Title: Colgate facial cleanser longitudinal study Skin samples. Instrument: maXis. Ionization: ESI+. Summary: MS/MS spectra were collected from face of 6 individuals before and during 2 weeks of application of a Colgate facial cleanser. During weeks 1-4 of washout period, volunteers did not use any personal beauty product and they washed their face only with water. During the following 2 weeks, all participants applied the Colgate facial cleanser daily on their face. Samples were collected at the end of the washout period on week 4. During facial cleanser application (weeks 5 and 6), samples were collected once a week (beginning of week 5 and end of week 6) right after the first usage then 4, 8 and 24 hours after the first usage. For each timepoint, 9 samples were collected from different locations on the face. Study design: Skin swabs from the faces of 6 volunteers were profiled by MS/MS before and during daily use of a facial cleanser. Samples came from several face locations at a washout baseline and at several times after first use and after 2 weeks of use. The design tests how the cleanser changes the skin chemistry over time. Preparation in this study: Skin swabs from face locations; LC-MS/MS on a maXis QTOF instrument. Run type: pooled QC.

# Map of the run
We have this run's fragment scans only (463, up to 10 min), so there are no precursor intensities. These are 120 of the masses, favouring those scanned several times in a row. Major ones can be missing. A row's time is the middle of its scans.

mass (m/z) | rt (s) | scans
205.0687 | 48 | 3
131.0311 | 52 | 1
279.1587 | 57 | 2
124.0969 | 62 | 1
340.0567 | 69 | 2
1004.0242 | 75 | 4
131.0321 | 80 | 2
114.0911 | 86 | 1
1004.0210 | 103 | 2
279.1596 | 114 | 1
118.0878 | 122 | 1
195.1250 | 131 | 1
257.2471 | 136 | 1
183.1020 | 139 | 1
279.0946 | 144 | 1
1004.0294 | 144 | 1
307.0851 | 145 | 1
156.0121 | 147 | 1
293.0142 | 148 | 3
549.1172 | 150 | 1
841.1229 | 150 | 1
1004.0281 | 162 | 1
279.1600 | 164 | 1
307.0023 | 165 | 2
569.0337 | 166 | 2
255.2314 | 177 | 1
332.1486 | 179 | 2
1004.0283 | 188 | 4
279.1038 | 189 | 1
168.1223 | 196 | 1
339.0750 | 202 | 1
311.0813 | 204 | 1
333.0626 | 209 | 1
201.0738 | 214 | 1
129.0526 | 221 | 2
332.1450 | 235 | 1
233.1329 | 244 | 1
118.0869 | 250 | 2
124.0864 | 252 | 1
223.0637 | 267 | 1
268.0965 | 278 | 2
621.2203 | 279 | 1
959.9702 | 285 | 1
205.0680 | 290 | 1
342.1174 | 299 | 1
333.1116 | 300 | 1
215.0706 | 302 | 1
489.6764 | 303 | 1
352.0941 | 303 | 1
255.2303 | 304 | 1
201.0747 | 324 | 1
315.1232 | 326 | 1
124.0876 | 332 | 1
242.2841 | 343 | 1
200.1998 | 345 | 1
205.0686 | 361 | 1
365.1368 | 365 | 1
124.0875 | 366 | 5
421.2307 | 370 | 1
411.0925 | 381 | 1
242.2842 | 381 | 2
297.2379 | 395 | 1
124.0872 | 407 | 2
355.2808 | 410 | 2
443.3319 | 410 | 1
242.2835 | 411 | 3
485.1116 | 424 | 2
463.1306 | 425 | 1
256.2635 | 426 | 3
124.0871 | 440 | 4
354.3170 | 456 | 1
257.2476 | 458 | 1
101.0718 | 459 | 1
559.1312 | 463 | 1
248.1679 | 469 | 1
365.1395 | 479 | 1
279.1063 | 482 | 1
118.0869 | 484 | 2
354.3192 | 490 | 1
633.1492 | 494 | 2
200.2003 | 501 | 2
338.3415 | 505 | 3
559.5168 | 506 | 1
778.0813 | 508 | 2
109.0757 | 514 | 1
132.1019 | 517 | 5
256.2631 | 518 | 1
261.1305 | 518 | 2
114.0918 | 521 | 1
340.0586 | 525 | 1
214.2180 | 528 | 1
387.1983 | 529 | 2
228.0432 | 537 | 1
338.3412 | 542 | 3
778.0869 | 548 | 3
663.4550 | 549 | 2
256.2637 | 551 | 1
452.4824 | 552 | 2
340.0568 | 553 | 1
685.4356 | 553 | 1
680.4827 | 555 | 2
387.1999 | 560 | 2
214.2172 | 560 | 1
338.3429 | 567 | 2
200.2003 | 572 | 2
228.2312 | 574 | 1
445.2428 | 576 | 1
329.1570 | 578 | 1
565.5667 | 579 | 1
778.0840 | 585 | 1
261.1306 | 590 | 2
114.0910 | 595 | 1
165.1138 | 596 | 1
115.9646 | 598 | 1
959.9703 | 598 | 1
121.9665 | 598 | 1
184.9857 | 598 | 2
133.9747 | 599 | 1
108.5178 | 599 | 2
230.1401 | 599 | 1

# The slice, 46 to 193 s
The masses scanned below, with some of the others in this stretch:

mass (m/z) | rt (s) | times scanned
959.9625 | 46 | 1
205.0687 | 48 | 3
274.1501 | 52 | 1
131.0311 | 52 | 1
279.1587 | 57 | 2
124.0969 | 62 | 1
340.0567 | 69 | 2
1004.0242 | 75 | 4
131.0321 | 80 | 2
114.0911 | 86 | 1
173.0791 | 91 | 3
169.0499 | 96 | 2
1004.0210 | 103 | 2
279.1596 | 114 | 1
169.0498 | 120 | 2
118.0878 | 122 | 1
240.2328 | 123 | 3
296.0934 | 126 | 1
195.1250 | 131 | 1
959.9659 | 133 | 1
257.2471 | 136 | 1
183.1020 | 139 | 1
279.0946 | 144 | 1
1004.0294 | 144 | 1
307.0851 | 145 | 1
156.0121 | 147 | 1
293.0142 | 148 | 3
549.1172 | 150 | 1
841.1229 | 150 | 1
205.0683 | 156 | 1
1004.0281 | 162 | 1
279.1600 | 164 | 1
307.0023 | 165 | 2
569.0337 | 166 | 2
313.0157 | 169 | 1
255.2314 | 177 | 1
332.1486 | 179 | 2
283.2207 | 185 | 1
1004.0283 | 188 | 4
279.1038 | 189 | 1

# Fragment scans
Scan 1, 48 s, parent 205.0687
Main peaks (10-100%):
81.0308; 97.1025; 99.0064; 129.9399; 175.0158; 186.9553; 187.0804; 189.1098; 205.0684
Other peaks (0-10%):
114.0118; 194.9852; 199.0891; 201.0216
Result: C6H14NaO6+; most likely C6H14O6 as [M+Na]+. No structure assigned. This ion alone may not settle the call. Estimated probability 0.74.
Fragment ions:
81.0308 C3H6NaO+ (C3H8O5 lost)
205.0684 precursor

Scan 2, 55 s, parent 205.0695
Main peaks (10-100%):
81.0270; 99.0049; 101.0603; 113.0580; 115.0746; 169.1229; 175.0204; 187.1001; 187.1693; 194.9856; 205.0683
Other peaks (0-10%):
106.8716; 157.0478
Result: By mass alone: 101.0603 C5H9O2+.

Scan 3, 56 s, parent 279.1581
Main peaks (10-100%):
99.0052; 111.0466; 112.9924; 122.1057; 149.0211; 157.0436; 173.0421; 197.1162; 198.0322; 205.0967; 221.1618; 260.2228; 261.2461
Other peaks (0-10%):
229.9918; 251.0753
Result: Ion formula probably C16H23O4+. A better scan would help confirm this. Some main peaks are unassigned, so the spectrum may be mixed.

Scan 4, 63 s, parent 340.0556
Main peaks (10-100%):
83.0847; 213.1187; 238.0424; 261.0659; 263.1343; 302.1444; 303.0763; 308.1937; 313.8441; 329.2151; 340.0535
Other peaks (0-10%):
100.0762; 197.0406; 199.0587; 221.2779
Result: By mass alone: 100.0762 C5H10NO+, 83.0847 C6H11+.

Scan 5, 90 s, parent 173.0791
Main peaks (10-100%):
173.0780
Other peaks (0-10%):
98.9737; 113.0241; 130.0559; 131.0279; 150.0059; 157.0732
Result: Ion formula probably C6H14NaO4+. A better scan would help confirm this.

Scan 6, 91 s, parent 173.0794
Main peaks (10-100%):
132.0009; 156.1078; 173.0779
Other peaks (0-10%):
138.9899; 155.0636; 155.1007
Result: Ion formula probably C6H14NaO4+. A better scan would help confirm this.

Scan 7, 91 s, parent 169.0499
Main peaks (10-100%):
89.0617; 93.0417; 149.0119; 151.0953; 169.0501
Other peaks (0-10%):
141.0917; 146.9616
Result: Ion formula probably C8H9O4+. A better scan would help confirm this.

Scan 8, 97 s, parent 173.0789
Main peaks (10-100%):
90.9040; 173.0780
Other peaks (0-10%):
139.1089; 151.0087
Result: Ion formula probably C6H14NaO4+. A better scan would help confirm this.

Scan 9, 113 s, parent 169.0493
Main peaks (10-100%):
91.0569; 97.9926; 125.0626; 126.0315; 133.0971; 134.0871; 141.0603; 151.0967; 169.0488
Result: Ion formula probably C8H9O4+. A better scan would help confirm this. Some main peaks are unassigned, so the spectrum may be mixed.

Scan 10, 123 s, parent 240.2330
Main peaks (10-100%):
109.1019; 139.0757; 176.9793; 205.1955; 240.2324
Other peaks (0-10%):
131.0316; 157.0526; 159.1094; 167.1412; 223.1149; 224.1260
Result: Ion formula probably C15H30NO+. A better scan would help confirm this.

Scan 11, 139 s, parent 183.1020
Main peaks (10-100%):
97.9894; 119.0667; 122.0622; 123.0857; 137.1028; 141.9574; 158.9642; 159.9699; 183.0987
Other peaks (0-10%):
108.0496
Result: Ion formula C10H15O3+; adduct and structure open. A better scan would help confirm this. Some main peaks are unassigned, so the spectrum may be mixed.

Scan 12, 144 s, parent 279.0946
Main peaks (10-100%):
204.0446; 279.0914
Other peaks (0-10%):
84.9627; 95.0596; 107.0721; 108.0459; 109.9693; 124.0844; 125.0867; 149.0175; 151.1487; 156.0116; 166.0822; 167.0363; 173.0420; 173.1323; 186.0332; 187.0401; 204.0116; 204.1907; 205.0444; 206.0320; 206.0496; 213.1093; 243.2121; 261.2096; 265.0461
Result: Unknown.

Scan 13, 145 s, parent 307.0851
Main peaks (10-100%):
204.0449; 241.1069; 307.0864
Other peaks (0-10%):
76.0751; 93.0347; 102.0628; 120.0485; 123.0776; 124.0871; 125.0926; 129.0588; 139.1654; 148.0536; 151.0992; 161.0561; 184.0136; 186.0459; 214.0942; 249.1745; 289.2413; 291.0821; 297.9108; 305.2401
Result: [M+H]+ of C13H14N4O3S; a weak lead is formylsulfamethin, Cc1cc(NS(=O)(=O)c2ccc(NC=O)cc2)nc(C)n1 or something close to it. Estimated probability 0.51.
Possible structures for C13H14N4O3S [M+H]+ (probability):
formylsulfamethin, Cc1cc(NS(=O)(=O)c2ccc(NC=O)cc2)nc(C)n1 (0.35)
C=Nc1ccc(S(=O)(=O)Nc2nc(C)cc(C)n2)cc1O (in silico) (0.03)
other (0.62)
Fragment ions:
76.0751 C3H10NO+
120.0485 C4H10NOS+ (C9H5N3O2 lost)
124.0871 C6H10N3+ (C7H5NO3S lost)
148.0536 C4H10N3OS+ (C9H5NO2 lost)
204.0449 C6H10N3O3S+ (C7H5N lost)
241.1069 C13H13N4O+ (H2O2S lost)
307.0864 precursor

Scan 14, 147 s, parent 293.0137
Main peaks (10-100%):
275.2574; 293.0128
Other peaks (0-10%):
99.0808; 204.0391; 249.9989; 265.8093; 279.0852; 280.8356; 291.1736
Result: Ion formula C9H10N4NaO2S2+; adduct and structure open. This ion alone may not settle the call.

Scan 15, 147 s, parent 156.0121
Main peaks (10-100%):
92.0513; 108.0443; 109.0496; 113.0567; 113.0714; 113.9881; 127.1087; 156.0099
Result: Ion formula probably C6H6NO2S+. A better scan would help confirm this.

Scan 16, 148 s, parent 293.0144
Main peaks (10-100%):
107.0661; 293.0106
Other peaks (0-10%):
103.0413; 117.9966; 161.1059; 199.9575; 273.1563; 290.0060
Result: Ion formula C9H10N4NaO2S2+; adduct and structure open. This ion alone may not settle the call.

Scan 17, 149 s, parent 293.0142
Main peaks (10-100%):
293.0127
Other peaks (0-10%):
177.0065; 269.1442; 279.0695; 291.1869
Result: Ion formula C9H10N4NaO2S2+; adduct and structure open. This ion alone may not settle the call.

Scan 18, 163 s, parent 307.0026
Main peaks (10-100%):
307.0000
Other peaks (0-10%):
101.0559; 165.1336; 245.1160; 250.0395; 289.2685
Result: Ion formula C10H9ClN4NaO2S+; adduct and structure open. This ion alone may not settle the call.

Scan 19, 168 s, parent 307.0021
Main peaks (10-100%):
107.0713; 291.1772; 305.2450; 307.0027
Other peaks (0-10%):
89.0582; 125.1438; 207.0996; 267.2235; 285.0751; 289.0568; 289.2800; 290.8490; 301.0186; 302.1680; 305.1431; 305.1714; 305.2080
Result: Ion formula C10H9ClN4NaO2S+; adduct and structure open. This ion alone may not settle the call.

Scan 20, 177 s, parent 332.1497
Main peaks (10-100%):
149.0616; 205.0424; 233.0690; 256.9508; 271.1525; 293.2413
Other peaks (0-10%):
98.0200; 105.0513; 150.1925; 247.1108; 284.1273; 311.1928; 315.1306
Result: Ion formula probably C18H22NO5+. A better scan would help confirm this. Some main peaks are unassigned, so the spectrum may be mixed.

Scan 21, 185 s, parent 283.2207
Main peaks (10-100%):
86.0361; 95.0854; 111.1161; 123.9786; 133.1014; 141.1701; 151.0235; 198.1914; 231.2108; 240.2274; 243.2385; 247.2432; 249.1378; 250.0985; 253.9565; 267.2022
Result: Precursor loses HCl to 247.2432. By mass alone: 111.1161 C8H15+, 95.0854 C7H11+.

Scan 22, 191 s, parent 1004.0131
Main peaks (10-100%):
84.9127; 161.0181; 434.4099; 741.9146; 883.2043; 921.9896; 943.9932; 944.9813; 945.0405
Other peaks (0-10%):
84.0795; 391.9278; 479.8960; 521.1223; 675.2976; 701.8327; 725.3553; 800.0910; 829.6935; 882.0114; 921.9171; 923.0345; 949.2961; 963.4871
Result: Precursor loses C2H4O2 to 943.9932. By mass alone: 84.0795 C5H10N+.

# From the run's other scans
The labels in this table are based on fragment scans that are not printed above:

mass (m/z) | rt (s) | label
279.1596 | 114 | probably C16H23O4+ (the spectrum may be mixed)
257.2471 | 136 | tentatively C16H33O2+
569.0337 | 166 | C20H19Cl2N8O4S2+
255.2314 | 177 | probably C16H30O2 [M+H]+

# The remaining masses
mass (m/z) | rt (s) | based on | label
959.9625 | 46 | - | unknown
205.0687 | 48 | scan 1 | probably C6H14O6 [M+Na]+
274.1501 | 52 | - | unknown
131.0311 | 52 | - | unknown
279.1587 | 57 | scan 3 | tentatively C16H23O4+ (the spectrum may be mixed)
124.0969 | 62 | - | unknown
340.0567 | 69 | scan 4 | unknown
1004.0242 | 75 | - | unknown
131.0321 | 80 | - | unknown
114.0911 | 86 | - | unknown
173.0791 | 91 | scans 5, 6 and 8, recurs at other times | tentatively C6H14NaO4+ (perhaps background, or a peak's tail)
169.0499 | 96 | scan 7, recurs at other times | tentatively C8H9O4+ (perhaps background, or a peak's tail)
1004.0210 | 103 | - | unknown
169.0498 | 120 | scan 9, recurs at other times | tentatively C8H9O4+ (the spectrum may be mixed) (perhaps background, or a peak's tail)
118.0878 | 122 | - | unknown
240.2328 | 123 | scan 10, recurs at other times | tentatively C15H30NO+ (perhaps background, or a peak's tail)
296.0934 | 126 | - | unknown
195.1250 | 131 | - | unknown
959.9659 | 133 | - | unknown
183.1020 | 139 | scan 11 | probably C10H15O3+ (the spectrum may be mixed)
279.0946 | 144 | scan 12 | unknown
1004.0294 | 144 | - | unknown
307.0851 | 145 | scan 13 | tentatively formylsulfamethin or an isomer, C13H14N4O3S [M+H]+
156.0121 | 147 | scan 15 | tentatively C6H6NO2S+
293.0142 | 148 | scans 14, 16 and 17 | probably C9H10N4NaO2S2+
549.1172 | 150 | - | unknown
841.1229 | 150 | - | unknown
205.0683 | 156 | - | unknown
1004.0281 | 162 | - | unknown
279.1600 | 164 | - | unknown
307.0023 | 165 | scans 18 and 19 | probably C10H9ClN4NaO2S+
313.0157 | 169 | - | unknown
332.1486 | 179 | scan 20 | tentatively C18H22NO5+ (the spectrum may be mixed)
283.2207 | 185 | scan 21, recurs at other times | unknown (perhaps background, or a peak's tail)
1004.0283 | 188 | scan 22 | unknown
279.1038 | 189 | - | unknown